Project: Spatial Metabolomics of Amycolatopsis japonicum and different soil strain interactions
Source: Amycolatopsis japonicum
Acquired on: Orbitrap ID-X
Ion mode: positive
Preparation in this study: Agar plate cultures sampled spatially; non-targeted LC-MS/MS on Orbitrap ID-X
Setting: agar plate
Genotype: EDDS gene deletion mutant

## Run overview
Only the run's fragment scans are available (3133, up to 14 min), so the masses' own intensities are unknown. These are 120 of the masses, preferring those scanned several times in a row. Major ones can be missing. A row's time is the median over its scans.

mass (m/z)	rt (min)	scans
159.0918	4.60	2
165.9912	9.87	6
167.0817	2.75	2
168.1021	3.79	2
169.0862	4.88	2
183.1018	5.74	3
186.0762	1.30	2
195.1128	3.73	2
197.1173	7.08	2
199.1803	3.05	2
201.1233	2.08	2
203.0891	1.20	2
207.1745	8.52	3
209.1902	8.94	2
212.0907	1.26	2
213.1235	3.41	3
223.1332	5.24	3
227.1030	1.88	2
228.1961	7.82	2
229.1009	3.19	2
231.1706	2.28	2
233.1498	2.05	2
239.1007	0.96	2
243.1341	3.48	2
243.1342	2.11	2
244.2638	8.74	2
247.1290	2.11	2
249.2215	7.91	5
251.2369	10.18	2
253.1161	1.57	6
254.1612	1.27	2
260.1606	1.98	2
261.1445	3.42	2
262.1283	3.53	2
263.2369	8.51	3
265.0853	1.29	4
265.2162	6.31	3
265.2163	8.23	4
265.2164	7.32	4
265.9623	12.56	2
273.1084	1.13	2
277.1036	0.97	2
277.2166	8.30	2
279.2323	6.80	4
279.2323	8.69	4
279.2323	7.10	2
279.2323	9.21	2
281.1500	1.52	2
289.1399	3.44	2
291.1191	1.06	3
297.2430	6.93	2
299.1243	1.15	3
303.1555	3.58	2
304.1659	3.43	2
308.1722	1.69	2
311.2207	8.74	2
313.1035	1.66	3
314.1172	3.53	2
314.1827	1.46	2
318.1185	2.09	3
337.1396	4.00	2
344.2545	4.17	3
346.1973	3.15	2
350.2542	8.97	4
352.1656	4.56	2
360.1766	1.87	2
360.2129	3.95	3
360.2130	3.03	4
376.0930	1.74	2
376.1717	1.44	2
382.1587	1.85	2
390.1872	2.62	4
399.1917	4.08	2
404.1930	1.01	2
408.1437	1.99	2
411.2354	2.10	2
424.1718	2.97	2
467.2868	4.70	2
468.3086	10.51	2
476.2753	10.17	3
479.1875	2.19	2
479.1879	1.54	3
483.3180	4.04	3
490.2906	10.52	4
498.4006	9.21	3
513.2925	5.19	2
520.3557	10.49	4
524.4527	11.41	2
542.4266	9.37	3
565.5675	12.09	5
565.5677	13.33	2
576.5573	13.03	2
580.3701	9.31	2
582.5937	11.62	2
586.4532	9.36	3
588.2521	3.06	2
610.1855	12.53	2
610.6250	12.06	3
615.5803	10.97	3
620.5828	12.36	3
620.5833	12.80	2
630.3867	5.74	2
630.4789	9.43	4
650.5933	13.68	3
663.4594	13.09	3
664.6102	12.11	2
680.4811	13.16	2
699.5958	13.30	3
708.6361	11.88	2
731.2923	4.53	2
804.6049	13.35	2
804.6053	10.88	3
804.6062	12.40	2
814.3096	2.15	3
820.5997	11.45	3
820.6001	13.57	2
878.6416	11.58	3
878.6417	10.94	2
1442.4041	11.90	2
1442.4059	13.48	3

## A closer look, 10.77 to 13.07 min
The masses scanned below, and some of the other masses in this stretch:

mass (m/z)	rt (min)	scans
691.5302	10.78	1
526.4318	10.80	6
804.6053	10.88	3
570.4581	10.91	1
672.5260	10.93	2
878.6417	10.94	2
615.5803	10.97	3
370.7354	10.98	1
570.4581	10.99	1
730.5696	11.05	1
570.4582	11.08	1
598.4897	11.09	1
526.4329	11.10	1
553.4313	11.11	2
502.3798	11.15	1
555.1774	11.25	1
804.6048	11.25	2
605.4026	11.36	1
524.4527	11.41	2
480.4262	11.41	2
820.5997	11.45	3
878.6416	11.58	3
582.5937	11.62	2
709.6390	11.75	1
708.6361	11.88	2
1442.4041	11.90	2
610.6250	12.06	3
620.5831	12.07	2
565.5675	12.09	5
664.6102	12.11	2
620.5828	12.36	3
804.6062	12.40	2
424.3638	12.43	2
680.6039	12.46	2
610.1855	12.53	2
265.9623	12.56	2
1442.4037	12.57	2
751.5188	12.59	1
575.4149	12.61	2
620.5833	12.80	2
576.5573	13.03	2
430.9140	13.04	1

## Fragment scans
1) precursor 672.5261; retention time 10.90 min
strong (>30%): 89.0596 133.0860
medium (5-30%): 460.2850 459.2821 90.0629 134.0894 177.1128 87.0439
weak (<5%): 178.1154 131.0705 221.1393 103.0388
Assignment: Assigned product ions: 177.1128 C8H17O4+, 133.0860 C6H13O3+, 89.0596 C4H9O2+, 87.0439 C4H7O2+. Likely formula C34H70O11 ([M+NH4]+, ion C34H74NO11+). Class: Organooxygen compounds.
Structure candidates for C34H70O11 [M+NH4]+, most likely first:
  CCCCCCCCCCCCCCOCCOCCOCCOCCOCCOCCOCCOCCOCCOCCO, p=0.28
  CCCCCCCCCCCCC(C)OCCOCCOCCOCCOCCOCCOCCOCCOCCOCCO (in silico), p=0.05
  none of these, p=0.67

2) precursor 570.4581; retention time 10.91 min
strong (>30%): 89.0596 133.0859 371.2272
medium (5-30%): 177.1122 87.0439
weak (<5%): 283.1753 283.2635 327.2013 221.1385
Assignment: Peaks explained: 371.2272 C16H35O9+, 283.1753 C12H27O7+, 177.1122 C8H17O4+, 133.0859 C6H13O3+, 89.0596 C4H9O2+, 87.0439 C4H7O2+. Likely formula C29H60O9 ([M+NH4]+, ion C29H64NO9+). Class: Organooxygen compounds.
Structure candidates for C29H60O9 [M+NH4]+, most likely first:
  CCCCCCCCCCCC(C)OCCOCCOCCOCCOCCOCCOCCOCCO, p=0.26
  CCCCCCCCCCCCCOCCOCCOCCOCCOCCOCCOCCOCCO, p=0.14
  CCCCCCCCCCC(CC)OCCOCCOCCOCCOCCOCCOCCOCCO (in silico), p=0.04
  CCCCCCC(CCCCCC)OCCOCCOCCOCCOCCOCCOCCOCCO (in silico), p=0.03
  none of these, p=0.53

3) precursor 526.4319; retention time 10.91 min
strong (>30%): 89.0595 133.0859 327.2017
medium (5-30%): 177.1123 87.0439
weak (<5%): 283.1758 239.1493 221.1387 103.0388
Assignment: Peaks explained: 327.2017 C14H31O8+, 87.0439 C4H7O2+. Likely formula C27H56O8 ([M+NH4]+, ion C27H60NO8+). Class: Organooxygen compounds.
Structure candidates for C27H56O8 [M+NH4]+, most likely first:
  CCCCCCCCCCCCCOCCOCCOCCOCCOCCOCCOCCO, p=0.19
  CCCCCCCCCCCC(C)OCCOCCOCCOCCOCCOCCOCCO (in silico), p=0.10
  none of these, p=0.71

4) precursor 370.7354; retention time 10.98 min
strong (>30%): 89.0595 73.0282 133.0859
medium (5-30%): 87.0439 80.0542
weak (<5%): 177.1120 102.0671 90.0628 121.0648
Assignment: Small ions: 133.0859 C6H13O3+, 89.0595 C4H9O2+, 87.0439 C4H7O2+, 73.0282 C3H5O2+. Often a marker: 133.0859 (polyethylene glycol unit), 89.0595 (polyethylene glycol unit); isomers are possible. Formula: undetermined. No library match.

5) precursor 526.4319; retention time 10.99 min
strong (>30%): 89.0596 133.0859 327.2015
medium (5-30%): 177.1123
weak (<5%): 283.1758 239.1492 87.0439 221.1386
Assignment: Peaks explained: 327.2015 C14H31O8+, 283.1758 C12H27O7+, 239.1492 C10H23O6+. Likely formula C27H56O8 ([M+NH4]+, ion C27H60NO8+). Class: Organooxygen compounds.
Structure candidates for C27H56O8 [M+NH4]+, most likely first:
  CCCCCCCCCCCCCOCCOCCOCCOCCOCCOCCOCCO, p=0.19
  CCCCCCCCCCCC(C)OCCOCCOCCOCCOCCOCCOCCO (in silico), p=0.10
  none of these, p=0.71

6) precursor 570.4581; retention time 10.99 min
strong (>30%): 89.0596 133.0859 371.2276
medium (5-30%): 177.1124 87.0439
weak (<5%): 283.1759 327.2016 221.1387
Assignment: Fragment formulas: 133.0859 C6H13O3+, 89.0596 C4H9O2+. Likely formula C29H60O9 ([M+NH4]+, ion C29H64NO9+). Class: Organooxygen compounds.
Structure candidates for C29H60O9 [M+NH4]+, most likely first:
  CCCCCCCCCCCC(C)OCCOCCOCCOCCOCCOCCOCCOCCO, p=0.26
  CCCCCCCCCCCCCOCCOCCOCCOCCOCCOCCOCCOCCO, p=0.14
  CCCCCCCCCCC(CC)OCCOCCOCCOCCOCCOCCOCCOCCO (in silico), p=0.04
  CCCCCCC(CCCCCC)OCCOCCOCCOCCOCCOCCOCCOCCO (in silico), p=0.03
  none of these, p=0.53

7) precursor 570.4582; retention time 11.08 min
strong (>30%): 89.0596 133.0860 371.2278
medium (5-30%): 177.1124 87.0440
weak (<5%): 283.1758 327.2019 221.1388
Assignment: Assigned product ions: 133.0860 C6H13O3+, 89.0596 C4H9O2+. Likely formula C29H60O9 ([M+NH4]+, ion C29H64NO9+). Class: Organooxygen compounds.
Structure candidates for C29H60O9 [M+NH4]+, most likely first:
  CCCCCCCCCCCC(C)OCCOCCOCCOCCOCCOCCOCCOCCO, p=0.26
  CCCCCCCCCCCCCOCCOCCOCCOCCOCCOCCOCCOCCO, p=0.14
  CCCCCCCCCCC(CC)OCCOCCOCCOCCOCCOCCOCCOCCO (in silico), p=0.04
  CCCCCCC(CCCCCC)OCCOCCOCCOCCOCCOCCOCCOCCO (in silico), p=0.03
  none of these, p=0.53

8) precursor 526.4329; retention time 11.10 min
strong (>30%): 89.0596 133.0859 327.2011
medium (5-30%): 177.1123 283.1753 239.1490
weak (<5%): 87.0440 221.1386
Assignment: Fragment formulas: 327.2011 C14H31O8+, 283.1753 C12H27O7+, 239.1490 C10H23O6+. Likely formula C27H56O8 ([M+NH4]+, ion C27H60NO8+). Class: Organooxygen compounds.
Structure candidates for C27H56O8 [M+NH4]+, most likely first:
  CCCCCCCCCCCCCOCCOCCOCCOCCOCCOCCOCCO, p=0.19
  CCCCCCCCCCCC(C)OCCOCCOCCOCCOCCOCCOCCO (in silico), p=0.10
  none of these, p=0.71

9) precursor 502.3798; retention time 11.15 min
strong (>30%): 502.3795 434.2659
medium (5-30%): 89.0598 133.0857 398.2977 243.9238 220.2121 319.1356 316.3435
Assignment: Small ions: 133.0857 C6H13O3+, 89.0598 C4H9O2+. Often a marker: 133.0857 (polyethylene glycol unit), 89.0598 (polyethylene glycol unit); isomers are possible. Formula: undetermined. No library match.

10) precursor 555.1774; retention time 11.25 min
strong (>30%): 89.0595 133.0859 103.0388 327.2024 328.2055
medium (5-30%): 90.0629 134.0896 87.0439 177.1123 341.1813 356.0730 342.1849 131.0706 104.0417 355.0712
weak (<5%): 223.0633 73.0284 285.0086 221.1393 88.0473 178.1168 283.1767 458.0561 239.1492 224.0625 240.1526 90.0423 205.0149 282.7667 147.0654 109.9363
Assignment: Small ions: 133.0859 C6H13O3+, 131.0706 C6H11O3+, 103.0388 C4H7O3+, 89.0595 C4H9O2+, 87.0439 C4H7O2+. Often a marker: 133.0859 (polyethylene glycol unit), 89.0595 (polyethylene glycol unit); isomers are possible. Formula: undetermined. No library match.

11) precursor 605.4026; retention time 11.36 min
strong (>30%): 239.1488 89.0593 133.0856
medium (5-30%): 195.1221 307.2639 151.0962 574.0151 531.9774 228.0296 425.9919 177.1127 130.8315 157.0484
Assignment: [M+K]+ of C30H62O9; a weak lead is CCCCCCCCCCCCCCOCCOCCOCCOCCOCCOCCOCCOCCO or something close to it. Class: Organooxygen compounds. This ion alone may not settle the call.

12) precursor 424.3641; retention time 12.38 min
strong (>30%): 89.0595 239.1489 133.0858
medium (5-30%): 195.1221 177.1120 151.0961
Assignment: Assigned ions: 239.1489 C10H23O6+, 195.1221 C8H19O5+, 151.0961 C6H15O4+. Likely Laureth-5, CCCCCCCCCCCCOCCOCCOCCOCCOCCO or a close isomer (C22H46O6, [M+NH4]+). Class: Organooxygen compounds.
Structure candidates for C22H46O6 [M+NH4]+, most likely first:
  Laureth-5, CCCCCCCCCCCCOCCOCCOCCOCCOCCO, p=0.49
  CCCCCCCCCCC(C)OCCOCCOCCOCCOCCO, p=0.17
  CCCCCCCCCC(CC)OCCOCCOCCOCCOCCO, p=0.09
  CCCCCCCC(CCCC)OCCOCCOCCOCCOCCO, p=0.04
  none of these, p=0.21

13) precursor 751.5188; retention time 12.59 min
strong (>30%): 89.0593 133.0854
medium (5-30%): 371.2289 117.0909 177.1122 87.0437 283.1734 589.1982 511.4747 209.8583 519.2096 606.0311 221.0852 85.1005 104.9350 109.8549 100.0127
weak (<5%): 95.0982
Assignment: Ion formula probably C37H76NaO13+. This ion alone may not settle the call.

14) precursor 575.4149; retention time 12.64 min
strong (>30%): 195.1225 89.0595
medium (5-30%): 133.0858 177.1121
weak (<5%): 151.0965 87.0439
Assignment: Likely formula C29H60O9 ([M+Na]+, ion C29H60NaO9+). This ion alone may not settle the call.

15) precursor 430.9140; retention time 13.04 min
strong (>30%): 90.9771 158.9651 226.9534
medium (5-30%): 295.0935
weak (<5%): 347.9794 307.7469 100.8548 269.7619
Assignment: Likely salt cluster ion.

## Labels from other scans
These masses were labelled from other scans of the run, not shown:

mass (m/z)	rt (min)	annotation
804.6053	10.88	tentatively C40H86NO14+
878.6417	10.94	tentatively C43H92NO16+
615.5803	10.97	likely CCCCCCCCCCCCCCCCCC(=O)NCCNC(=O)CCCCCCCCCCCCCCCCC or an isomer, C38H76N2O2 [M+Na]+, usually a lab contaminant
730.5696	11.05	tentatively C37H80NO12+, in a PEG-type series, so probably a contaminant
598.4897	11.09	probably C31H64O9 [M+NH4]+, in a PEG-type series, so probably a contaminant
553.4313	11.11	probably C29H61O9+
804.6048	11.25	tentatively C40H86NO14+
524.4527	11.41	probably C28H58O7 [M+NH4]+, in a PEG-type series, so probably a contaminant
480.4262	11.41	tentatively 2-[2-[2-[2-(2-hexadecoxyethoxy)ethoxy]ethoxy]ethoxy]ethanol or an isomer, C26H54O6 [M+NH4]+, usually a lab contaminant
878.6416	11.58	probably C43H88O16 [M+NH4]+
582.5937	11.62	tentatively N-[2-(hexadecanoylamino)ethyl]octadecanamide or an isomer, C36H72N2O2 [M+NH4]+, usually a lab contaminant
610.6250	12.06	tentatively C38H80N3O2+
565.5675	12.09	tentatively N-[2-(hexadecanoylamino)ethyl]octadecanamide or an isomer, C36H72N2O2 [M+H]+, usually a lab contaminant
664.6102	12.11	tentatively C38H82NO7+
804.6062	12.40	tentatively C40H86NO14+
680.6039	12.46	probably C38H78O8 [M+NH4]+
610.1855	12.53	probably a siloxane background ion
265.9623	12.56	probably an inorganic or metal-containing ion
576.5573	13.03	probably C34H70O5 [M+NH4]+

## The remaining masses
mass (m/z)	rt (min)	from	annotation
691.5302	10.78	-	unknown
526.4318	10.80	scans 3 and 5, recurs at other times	probably C27H56O8 [M+NH4]+ (perhaps background, or a peak's tail)
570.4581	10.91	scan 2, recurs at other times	probably C29H60O9 [M+NH4]+ (perhaps background, or a peak's tail)
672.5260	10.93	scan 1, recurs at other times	probably C34H70O11 [M+NH4]+ (perhaps background, or a peak's tail)
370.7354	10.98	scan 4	unknown
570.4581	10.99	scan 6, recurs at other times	probably C29H60O9 [M+NH4]+ (perhaps background, or a peak's tail)
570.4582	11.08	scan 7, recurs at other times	probably C29H60O9 [M+NH4]+ (perhaps background, or a peak's tail)
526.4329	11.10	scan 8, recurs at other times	probably C27H56O8 [M+NH4]+ (perhaps background, or a peak's tail)
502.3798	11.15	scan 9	unknown
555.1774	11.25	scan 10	unknown
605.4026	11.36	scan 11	tentatively CCCCCCCCCCCCCCOCCOCCOCCOCCOCCOCCOCCOCCO or an isomer, C30H62O9 [M+K]+, usually a lab contaminant
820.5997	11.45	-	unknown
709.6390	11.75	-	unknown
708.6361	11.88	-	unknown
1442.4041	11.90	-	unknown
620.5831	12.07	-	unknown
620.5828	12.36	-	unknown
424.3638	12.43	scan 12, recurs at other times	likely Laureth-5 or an isomer, C22H46O6 [M+NH4]+, usually a lab contaminant (perhaps background, or a peak's tail)
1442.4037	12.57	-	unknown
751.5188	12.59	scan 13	tentatively C37H76NaO13+
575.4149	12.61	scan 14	probably C29H60O9 [M+Na]+
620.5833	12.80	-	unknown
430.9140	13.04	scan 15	probably a salt cluster ion